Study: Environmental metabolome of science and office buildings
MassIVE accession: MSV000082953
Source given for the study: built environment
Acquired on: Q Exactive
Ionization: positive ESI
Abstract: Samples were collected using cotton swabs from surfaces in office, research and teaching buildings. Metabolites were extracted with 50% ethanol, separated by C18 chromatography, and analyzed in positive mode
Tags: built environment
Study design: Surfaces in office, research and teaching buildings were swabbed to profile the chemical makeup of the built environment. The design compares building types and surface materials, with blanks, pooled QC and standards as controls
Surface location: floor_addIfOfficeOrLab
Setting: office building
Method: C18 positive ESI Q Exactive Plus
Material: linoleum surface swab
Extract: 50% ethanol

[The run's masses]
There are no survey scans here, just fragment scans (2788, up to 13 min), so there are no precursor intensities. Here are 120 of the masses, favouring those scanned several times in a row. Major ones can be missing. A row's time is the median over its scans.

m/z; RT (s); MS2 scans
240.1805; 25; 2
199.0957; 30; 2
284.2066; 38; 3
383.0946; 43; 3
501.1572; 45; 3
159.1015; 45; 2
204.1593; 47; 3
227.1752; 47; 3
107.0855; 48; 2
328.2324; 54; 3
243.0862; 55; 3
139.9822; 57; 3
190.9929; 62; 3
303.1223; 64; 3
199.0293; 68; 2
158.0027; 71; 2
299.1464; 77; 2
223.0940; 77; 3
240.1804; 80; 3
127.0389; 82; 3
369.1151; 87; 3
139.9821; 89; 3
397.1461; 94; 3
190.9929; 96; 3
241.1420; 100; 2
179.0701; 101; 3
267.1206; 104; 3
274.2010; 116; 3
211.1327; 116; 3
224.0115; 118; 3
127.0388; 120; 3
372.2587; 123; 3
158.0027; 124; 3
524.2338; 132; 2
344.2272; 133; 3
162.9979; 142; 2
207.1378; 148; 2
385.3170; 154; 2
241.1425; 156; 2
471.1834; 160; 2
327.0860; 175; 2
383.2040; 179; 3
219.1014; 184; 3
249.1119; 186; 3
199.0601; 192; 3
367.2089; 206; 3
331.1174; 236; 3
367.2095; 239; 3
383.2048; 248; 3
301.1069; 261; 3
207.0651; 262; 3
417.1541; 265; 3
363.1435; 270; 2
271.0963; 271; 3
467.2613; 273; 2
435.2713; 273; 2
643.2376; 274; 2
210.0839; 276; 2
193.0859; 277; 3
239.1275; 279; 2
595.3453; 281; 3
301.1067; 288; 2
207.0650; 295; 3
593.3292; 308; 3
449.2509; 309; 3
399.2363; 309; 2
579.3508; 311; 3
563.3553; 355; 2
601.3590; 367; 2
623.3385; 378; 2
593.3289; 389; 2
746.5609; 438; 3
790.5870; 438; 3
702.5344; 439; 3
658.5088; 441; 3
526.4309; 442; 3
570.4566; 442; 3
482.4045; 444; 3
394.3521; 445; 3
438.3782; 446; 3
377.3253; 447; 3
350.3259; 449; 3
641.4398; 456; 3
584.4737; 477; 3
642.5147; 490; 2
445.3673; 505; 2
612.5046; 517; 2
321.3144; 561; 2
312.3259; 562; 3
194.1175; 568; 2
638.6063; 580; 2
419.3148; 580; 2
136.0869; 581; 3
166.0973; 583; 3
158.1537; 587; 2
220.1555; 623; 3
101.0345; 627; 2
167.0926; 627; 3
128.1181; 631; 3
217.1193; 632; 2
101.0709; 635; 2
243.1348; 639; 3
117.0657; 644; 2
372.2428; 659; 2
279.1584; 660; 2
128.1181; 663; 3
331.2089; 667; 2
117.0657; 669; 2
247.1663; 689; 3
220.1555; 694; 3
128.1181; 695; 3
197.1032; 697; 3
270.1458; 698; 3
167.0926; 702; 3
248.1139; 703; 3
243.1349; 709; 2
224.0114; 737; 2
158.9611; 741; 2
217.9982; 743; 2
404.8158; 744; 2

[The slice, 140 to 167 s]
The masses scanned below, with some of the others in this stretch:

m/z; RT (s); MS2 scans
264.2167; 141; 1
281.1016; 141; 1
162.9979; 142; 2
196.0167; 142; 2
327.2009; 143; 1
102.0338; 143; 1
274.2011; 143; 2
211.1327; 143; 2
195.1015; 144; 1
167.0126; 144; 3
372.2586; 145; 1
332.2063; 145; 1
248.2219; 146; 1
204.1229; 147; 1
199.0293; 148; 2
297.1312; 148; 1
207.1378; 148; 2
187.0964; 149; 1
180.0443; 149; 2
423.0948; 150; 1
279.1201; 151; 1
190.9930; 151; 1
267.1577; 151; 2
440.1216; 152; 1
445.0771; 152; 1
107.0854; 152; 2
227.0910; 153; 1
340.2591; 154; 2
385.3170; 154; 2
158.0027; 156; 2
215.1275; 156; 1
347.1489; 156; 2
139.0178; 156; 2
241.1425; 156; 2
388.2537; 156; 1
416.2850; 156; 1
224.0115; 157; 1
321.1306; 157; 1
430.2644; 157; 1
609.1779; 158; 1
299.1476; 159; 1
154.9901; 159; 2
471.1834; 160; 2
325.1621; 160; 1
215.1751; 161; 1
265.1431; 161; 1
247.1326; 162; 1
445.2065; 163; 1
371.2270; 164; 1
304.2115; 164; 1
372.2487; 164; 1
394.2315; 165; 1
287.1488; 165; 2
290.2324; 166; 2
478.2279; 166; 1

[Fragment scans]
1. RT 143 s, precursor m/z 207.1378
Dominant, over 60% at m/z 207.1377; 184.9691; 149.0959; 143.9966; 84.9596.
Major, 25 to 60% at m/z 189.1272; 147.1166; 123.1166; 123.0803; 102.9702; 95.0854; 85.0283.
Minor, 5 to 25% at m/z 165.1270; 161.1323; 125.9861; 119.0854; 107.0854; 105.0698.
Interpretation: The ion is C13H19O2+.
Assigned peaks:
207.1377 precursor
189.1272 C13H17O+ loss of H2O
165.1270 C11H17O+ loss of C2H2O
161.1323 C12H17+ loss of CH2O2
149.0959 C10H13O+ loss of C3H6O
147.1166 C11H15+ loss of C2H4O2
123.1166 C9H15+ loss of C4H4O2
123.0803 C8H11O+ loss of C5H8O
119.0854 C9H11+ loss of C4H8O2
107.0854 C8H11+ loss of C5H8O2
105.0698 C8H9+ loss of C5H10O2
95.0854 C7H11+ loss of C6H8O2
85.0283 C4H5O2+ loss of C9H14

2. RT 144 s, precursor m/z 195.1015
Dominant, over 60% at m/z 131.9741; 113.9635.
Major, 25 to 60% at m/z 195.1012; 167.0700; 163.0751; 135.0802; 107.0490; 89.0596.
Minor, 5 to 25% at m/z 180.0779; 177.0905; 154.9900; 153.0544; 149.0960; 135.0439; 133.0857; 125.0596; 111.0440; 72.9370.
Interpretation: Likely formula C11H14O3 ([M+H]+, ion C11H15O3+).
Assigned peaks:
195.1012 precursor
177.0905 C11H13O2+ loss of H2O
167.0700 C9H11O3+ loss of C2H4
163.0751 C10H11O2+ loss of CH4O
153.0544 C8H9O3+ loss of C3H6
149.0960 C10H13O+ loss of CH2O2
135.0802 C9H11O+ loss of C2H4O2
135.0439 C8H7O2+ loss of C3H8O
125.0596 C7H9O2+ loss of C4H6O
111.0440 C6H7O2+ loss of C5H8O
107.0490 C7H7O+ loss of C4H8O2

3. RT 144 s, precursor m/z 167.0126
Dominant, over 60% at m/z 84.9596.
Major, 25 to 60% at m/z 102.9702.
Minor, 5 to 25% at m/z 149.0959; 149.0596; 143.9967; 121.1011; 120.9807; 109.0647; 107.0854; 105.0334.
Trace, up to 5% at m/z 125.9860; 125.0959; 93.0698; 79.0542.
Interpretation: Likely inorganic or metal-containing ion.

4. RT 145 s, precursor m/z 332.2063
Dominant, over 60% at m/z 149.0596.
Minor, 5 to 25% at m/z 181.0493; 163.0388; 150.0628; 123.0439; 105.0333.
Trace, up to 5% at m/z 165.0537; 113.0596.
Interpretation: Ion formula probably C16H30NO6+. A better scan would help confirm this.
Assigned peaks:
181.0493 C9H9O4+
165.0537 C9H9O3+
163.0388 C9H7O3+
149.0596 C9H9O2+
123.0439 C7H7O2+
113.0596 C6H9O2+
105.0333 C7H5O+

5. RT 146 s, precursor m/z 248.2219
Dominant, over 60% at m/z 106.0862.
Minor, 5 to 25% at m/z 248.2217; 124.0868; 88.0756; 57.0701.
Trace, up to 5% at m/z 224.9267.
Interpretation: Likely formula C13H29NO3 ([M+H]+, ion C13H30NO3+). Class: Organonitrogen compounds.
Assigned peaks:
248.2217 precursor
106.0862 C4H12NO2+ loss of C9H18O
88.0756 C4H10NO+ loss of C9H20O2
57.0701 C4H9+ loss of C9H21NO3

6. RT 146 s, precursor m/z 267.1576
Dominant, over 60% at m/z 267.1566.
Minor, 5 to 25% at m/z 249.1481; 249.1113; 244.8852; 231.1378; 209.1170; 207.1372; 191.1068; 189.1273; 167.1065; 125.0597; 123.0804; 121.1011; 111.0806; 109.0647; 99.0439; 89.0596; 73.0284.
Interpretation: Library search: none. No formula scored well. Losses from the precursor: H2O to 249.1481, C2H4O2 to 207.1372. Small ions: 125.0597 C7H9O2+, 123.0804 C8H11O+, 121.1011 C9H13+, 111.0806 C7H11O+, 109.0647 C7H9O+, 99.0439 C5H7O2+, 89.0596 C4H9O2+, 73.0284 C3H5O2+.

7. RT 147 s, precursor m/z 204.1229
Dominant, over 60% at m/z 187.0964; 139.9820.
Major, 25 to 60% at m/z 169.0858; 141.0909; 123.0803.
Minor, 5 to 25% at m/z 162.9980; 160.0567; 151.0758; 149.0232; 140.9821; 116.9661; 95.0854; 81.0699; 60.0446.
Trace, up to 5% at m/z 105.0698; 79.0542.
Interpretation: Likely formula C9H14O4 ([M+NH4]+, ion C9H18NO4+).
Assigned peaks:
187.0964 C9H15O4+ loss of NH3
169.0858 C9H13O3+ loss of H2O + NH3
151.0758 C9H11O2+ loss of 2 H2O + NH3
141.0909 C8H13O2+ loss of CH5NO2
123.0803 C8H11O+
105.0698 C8H9+
95.0854 C7H11+ loss of C2H7NO4
81.0699 C6H9+ loss of C3H9NO4
79.0542 C6H7+

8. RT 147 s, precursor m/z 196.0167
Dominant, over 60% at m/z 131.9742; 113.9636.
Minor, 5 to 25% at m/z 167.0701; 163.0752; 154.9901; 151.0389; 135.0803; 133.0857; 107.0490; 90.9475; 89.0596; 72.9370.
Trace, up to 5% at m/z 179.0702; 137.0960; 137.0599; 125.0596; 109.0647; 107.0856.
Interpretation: Likely iron adduct ion: FeC6H10N3O+.

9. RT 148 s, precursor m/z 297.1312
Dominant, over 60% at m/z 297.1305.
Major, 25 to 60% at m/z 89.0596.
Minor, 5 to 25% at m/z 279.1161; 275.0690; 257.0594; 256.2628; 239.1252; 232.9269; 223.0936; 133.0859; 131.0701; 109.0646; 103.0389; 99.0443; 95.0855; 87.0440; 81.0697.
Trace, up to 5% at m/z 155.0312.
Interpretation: Ion formula probably C13H22NaO6+. Another ion of the same compound would help confirm this.
Assigned peaks:
297.1305 precursor
239.1252 C11H20NaO4+ loss of C2H2O2
223.0936 C10H16NaO4+ loss of C3H6O2
155.0312 C5H8NaO4+ loss of C8H14O2
133.0859 C6H13O3+ loss of C7H9NaO3
131.0701 C6H11O3+ loss of C7H11NaO3
109.0646 C7H9O+ loss of C6H13NaO5
103.0389 C4H7O3+ loss of C9H15NaO3
99.0443 C5H7O2+ loss of C8H15NaO4
95.0855 C7H11+
89.0596 C4H9O2+
87.0440 C4H7O2+
81.0697 C6H9+

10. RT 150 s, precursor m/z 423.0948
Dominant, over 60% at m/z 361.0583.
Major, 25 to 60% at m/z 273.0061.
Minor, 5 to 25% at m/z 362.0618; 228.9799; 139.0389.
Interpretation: Likely O=C(OCCOCCO)c1cc(C(=O)OCCOCCO)cc(S(=O)(=O)O)c1 (C16H22O11S, [M+H]+). Class: Benzene and substituted derivatives.
Assigned peaks:
361.0583 C14H17O9S+ from *CCOC(=O)c1cc(C(=O)OCCOCCO)cc(S(=O)(=O)O)c1
273.0061 C10H9O7S+ loss of C6H14O4
228.9799 C8H5O6S+ loss of C8H18O5
139.0389 C7H7O3+
Possible structures for C16H22O11S [M+H]+ (probability):
0.74 O=C(OCCOCCO)c1cc(C(=O)OCCOCCO)cc(S(=O)(=O)O)c1
0.26 none of these

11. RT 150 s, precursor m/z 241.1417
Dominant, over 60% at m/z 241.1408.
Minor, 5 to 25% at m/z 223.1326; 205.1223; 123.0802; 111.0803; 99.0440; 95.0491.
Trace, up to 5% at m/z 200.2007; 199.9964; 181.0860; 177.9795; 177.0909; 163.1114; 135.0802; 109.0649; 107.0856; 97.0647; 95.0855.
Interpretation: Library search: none. No formula scored well. Small ions: 163.1114 C11H15O+, 135.0802 C9H11O+, 123.0802 C8H11O+, 111.0803 C7H11O+, 109.0649 C7H9O+, 107.0856 C8H11+, 99.0440 C5H7O2+, 97.0647 C6H9O+, 95.0855 C7H11+, 95.0491 C6H7O+.

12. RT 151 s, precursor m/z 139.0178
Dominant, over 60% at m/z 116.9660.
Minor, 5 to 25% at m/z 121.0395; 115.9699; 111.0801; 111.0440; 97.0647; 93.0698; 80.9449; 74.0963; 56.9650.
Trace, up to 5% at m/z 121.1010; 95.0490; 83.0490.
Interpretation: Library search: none. No formula scored well.

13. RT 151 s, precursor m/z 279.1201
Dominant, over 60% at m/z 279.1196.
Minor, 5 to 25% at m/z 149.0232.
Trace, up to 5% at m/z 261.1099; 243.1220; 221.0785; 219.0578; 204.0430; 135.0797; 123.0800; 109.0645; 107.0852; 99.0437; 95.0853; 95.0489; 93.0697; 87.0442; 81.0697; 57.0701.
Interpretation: Ion formula probably C13H20NaO5+.
Assigned peaks:
279.1196 precursor
261.1099 C13H18NaO4+ loss of H2O
243.1220 C12H19O5+ loss of CHNa
221.0785 C10H14NaO4+ loss of C3H6O
149.0232 C8H5O3+
135.0797 C9H11O+ loss of C4H9NaO4
123.0800 C8H11O+ loss of C5H9NaO4
109.0645 C7H9O+ loss of C6H11NaO4
107.0852 C8H11+ loss of C5H9NaO5
99.0437 C5H7O2+ loss of C8H13NaO3
95.0853 C7H11+ loss of C6H9NaO5
95.0489 C6H7O+ loss of C7H13NaO4
93.0697 C7H9+ loss of C6H11NaO5
87.0442 C4H7O2+ loss of C9H13NaO3
81.0697 C6H9+ loss of C7H11NaO5
57.0701 C4H9+

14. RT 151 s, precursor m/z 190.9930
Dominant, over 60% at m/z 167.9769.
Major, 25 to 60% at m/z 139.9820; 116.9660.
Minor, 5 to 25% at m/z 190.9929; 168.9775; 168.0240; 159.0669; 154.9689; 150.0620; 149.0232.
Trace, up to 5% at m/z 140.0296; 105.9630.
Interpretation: Likely inorganic or metal-containing ion.

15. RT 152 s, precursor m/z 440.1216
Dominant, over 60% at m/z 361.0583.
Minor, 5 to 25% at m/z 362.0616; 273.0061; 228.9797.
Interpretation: Comes out with scan 10, and together they fit one molecule, C16H22O11S, as [M+H]+ there and [M+NH4]+ here. Likely O=C(OCCOCCO)c1cc(C(=O)OCCOCCO)cc(S(=O)(=O)O)c1 (C16H22O11S, [M+NH4]+).
Assigned peaks:
361.0583 C14H17O9S+ from *CCOC(=O)c1cc(C(=O)OCCOCCO)cc(S(=O)(=O)O)c1
228.9797 C8H5O6S+
Possible structures for C16H22O11S [M+NH4]+ (probability):
0.75 O=C(OCCOCCO)c1cc(C(=O)OCCOCCO)cc(S(=O)(=O)O)c1
0.25 none of these

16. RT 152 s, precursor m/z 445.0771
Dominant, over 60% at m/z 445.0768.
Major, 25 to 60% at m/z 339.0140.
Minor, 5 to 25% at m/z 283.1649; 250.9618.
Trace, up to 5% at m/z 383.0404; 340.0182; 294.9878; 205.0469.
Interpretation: Appears at about the same time as scan 10, and together they fit one molecule, C16H22O11S, as [M+H]+ there and [M+Na]+ here. [M+Na]+ of C16H22O11S; best candidate, uncertain: O=C(OCCOCCO)c1cc(C(=O)OCCOCCO)cc(S(=O)(=O)O)c1. Another ion of the same compound would help confirm this.
Assigned peaks:
445.0768 precursor
383.0404 C14H16NaO9S+ loss of C2H6O2
339.0140 C12H12NaO8S+ loss of C4H10O3
294.9878 C10H8NaO7S+ loss of C6H14O4
205.0469 C9H10NaO4+

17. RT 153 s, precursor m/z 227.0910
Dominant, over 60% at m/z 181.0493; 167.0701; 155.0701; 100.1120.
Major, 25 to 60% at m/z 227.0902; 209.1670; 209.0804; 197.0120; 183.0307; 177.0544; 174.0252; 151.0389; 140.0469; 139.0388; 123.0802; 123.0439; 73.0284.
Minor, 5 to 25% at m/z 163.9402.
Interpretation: The ion is C11H15O5+. Class: Organooxygen compounds.
Assigned peaks:
227.0902 precursor
209.0804 C11H13O4+ loss of H2O
181.0493 C9H9O4+ loss of C2H6O
177.0544 C10H9O3+
167.0701 C9H11O3+ loss of C2H4O2
155.0701 C8H11O3+ loss of C3H4O2
151.0389 C8H7O3+ loss of C3H8O2
140.0469 C7H8O3+•
139.0388 C7H7O3+ loss of C4H8O2
123.0802 C8H11O+ loss of C3H4O4
123.0439 C7H7O2+ loss of C4H8O3
73.0284 C3H5O2+ loss of C8H10O3

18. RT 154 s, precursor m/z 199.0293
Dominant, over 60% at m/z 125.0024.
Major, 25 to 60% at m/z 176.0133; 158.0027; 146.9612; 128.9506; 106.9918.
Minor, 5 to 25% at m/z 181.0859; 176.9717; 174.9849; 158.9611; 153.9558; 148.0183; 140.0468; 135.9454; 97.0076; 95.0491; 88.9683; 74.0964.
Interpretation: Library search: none. No formula scored well.

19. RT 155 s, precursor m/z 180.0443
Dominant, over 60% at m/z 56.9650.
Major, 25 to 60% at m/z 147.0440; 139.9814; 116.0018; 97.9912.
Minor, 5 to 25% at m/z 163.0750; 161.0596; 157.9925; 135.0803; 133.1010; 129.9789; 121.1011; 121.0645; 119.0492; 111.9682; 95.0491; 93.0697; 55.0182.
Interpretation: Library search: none. No formula scored well. Small ions: 55.0182 C3H3O+.

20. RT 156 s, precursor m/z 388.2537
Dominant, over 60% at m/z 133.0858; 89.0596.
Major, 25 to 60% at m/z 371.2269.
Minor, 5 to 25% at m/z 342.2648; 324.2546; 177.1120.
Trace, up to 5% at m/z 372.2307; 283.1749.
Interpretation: Likely Octaethylene glycol, OCCOCCOCCOCCOCCOCCOCCOCCO (C16H34O9, [M+NH4]+). Class: Organooxygen compounds.
Assigned peaks:
371.2269 C16H35O9+ loss of NH3
283.1749 C12H27O7+ from *OCCOCCOCCOCCOCCOCCO
177.1120 C8H17O4+ from *CCOCCOCCOCCO
133.0858 C6H13O3+ from *CCOCCOCCO
89.0596 C4H9O2+ from *CCOCCO
Possible structures for C16H34O9 [M+NH4]+ (probability):
0.89 Octaethylene glycol, OCCOCCOCCOCCOCCOCCOCCOCCO
0.11 none of these

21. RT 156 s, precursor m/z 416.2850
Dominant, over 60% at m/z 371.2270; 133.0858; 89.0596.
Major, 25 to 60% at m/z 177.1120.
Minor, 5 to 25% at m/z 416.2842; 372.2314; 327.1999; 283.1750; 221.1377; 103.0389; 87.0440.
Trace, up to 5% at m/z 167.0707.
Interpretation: Likely formula C18H38O9 ([M+NH4]+, ion C18H42NO9+). Class: Organooxygen compounds.
Assigned peaks:
416.2842 precursor
371.2270 C16H35O9+ loss of C2H7N
327.1999 C14H31O8+ loss of C4H11NO
283.1750 C12H27O7+ loss of C6H15NO2
221.1377 C10H21O5+
177.1120 C8H17O4+
167.0707 C9H11O3+
133.0858 C6H13O3+
103.0389 C4H7O3+
89.0596 C4H9O2+
87.0440 C4H7O2+
Possible structures for C18H38O9 [M+NH4]+ (probability):
0.41 3,6,9,12,15,18,21,24-octaoxahexacosan-1-ol, CCOCCOCCOCCOCCOCCOCCOCCOCCO
0.59 none of these

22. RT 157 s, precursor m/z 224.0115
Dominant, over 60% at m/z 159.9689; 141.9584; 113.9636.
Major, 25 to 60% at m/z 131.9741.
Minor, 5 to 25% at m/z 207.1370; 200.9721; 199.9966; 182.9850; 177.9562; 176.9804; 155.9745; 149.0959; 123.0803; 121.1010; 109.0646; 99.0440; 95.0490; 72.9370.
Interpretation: Likely iron adduct ion: FeC7H10N3O2+.

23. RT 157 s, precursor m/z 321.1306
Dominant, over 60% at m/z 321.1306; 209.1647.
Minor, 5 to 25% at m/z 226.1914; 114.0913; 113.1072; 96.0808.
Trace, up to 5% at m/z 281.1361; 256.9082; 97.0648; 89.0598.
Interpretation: Ion formula probably C15H22NaO6+. Another ion of the same compound would help confirm this. Much of the strong signal is not assigned to this ion.

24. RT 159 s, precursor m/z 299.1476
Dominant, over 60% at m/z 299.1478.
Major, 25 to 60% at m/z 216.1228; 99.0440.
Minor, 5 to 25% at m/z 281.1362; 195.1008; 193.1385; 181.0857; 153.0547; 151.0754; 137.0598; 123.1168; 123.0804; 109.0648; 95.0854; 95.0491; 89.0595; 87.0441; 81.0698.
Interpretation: Ion formula probably C15H23O6+.
Assigned peaks:
299.1478 precursor
195.1008 C11H15O3+ loss of C4H8O3
181.0857 C10H13O3+ loss of C5H10O3
153.0547 C8H9O3+ loss of C7H14O3
151.0754 C9H11O2+ loss of C6H12O4
137.0598 C8H9O2+ loss of C7H14O4
123.1168 C9H15+ loss of C6H8O6
123.0804 C8H11O+ loss of C7H12O5
109.0648 C7H9O+ loss of C8H14O5
99.0440 C5H7O2+
95.0854 C7H11+
95.0491 C6H7O+
89.0595 C4H9O2+
87.0441 C4H7O2+
81.0698 C6H9+

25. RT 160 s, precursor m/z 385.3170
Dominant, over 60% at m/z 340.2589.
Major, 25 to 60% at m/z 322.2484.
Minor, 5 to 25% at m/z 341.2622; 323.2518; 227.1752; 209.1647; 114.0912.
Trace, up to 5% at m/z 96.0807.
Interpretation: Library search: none. Ranked ion formulas (unconfirmed): C20H41N4O3+, score 0.71. Top candidate: [M+H]+ of C20H40N4O3. Under C20H41N4O3+: fragments: 340.2589 C18H34N3O3+, 322.2484 C18H32N3O2+, 227.1752 C12H23N2O2+, 209.1647 C12H21N2O+, 114.0912 C6H12NO+, 96.0807 C6H10N+. Losses from the precursor: C2H7N to 340.2589.

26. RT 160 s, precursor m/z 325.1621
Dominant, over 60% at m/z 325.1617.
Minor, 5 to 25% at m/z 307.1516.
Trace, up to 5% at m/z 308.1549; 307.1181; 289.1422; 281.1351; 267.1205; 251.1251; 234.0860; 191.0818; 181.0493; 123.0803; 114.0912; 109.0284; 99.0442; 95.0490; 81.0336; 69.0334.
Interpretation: Likely formula C15H26O6 ([M+Na]+, ion C15H26NaO6+).
Assigned peaks:
325.1617 precursor
307.1516 C15H24NaO5+ loss of H2O
281.1351 C13H22NaO5+ loss of C2H4O
267.1205 C12H20NaO5+ loss of C3H6O
251.1251 C12H20NaO4+ loss of C3H6O2
123.0803 C8H11O+
109.0284 C6H5O2+
99.0442 C5H7O2+
95.0490 C6H7O+
81.0336 C5H5O+
69.0334 C4H5O+

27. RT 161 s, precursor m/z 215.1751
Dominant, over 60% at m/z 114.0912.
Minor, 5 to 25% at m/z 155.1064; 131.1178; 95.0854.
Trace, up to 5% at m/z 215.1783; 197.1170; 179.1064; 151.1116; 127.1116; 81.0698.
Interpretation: Likely formula C11H22N2O2 ([M+H]+, ion C11H23N2O2+).
Assigned peaks:
155.1064 C9H15O2+ loss of C2H8N2
151.1116 C10H15O+
131.1178 C6H15N2O+ loss of C5H8O
127.1116 C8H15O+ loss of C3H8N2O
114.0912 C6H12NO+ loss of C5H11NO
95.0854 C7H11+ loss of C4H12N2O2
81.0698 C6H9+ loss of C5H14N2O2

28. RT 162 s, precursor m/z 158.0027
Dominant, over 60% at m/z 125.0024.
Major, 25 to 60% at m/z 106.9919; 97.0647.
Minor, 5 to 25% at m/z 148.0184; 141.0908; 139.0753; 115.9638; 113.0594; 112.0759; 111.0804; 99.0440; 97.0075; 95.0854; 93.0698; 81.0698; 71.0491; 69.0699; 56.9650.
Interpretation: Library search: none. No formula scored well.

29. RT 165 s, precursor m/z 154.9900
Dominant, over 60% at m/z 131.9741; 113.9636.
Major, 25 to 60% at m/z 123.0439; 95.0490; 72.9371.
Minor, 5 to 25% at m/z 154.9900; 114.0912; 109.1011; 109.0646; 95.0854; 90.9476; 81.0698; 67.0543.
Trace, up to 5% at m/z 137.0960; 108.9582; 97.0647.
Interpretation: Likely iron adduct ion: FeC4H7N2O+.

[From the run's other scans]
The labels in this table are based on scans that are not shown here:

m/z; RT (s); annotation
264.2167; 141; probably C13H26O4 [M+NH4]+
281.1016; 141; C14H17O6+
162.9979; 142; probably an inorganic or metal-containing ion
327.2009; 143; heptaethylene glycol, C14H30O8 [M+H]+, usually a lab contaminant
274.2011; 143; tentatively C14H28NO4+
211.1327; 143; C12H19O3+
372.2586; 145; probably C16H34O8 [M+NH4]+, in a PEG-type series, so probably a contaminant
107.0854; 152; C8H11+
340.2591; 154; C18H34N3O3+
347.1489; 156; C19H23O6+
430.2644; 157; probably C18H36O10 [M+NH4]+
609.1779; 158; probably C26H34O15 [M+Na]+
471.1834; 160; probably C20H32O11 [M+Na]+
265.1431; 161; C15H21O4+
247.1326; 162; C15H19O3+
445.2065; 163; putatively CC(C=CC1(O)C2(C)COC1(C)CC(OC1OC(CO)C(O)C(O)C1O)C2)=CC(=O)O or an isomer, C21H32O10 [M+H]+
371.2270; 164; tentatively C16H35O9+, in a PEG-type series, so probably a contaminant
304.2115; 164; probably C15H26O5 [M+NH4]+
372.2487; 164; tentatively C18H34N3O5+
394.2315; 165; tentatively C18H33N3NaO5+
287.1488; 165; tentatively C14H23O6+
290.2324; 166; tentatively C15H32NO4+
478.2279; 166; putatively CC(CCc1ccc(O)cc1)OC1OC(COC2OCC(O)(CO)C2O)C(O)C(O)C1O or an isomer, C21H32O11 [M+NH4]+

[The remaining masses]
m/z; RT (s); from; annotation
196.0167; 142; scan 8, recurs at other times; probably an iron adduct ion (perhaps background, or a peak's tail)
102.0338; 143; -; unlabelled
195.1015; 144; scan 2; probably C11H14O3 [M+H]+
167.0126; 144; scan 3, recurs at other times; probably an inorganic or metal-containing ion (perhaps background, or a peak's tail)
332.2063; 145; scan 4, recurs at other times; tentatively C16H30NO6+ (perhaps background, or a peak's tail)
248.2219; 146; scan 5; probably C13H29NO3 [M+H]+
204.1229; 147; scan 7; probably C9H14O4 [M+NH4]+
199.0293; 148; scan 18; unlabelled
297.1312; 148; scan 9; tentatively C13H22NaO6+
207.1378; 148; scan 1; C13H19O2+
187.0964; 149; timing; probably [M+H]+ of the molecule that gives 204.1229 (C9H14O4)
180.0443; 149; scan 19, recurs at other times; unlabelled (perhaps background, or a peak's tail)
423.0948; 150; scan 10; likely O=C(OCCOCCO)c1cc(C(=O)OCCOCCO)cc(S(=O)(=O)O)c1, C16H22O11S [M+H]+
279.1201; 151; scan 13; tentatively C13H20NaO5+
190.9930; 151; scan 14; probably an inorganic or metal-containing ion
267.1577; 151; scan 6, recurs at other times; unlabelled (perhaps background, or a peak's tail)
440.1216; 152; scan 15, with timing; probably [M+NH4]+ of the molecule that gives 423.0948 (C16H22O11S)
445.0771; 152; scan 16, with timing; probably [M+Na]+ of the molecule that gives 423.0948 (C16H22O11S)
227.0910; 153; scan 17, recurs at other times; C11H15O5+ (perhaps background, or a peak's tail)
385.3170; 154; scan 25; unlabelled
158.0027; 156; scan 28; unlabelled
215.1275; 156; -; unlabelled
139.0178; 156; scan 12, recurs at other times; unlabelled (perhaps background, or a peak's tail)
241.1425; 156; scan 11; unlabelled
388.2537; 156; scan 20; likely Octaethylene glycol, C16H34O9 [M+NH4]+, usually a lab contaminant
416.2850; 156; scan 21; probably C18H38O9 [M+NH4]+, in a PEG-type series, so probably a contaminant
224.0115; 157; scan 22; probably an iron adduct ion
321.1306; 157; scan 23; tentatively C15H22NaO6+ (the spectrum may be mixed)
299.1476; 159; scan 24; tentatively C15H23O6+
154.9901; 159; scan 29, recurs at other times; probably an iron adduct ion (perhaps background, or a peak's tail)
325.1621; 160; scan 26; probably C15H26O6 [M+Na]+
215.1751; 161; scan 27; probably C11H22N2O2 [M+H]+

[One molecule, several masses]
- At 147 s, 2 masses probably come from one molecule, C9H14O4: 204.1229 [M+NH4]+ and 187.0964 [M+H]+.
- At 150 s, 3 masses probably come from one molecule, likely O=C(OCCOCCO)c1cc(C(=O)OCCOCCO)cc(S(=O)(=O)O)c1 (C16H22O11S): 423.0948 [M+H]+, 445.0771 [M+Na]+ and 440.1216 [M+NH4]+.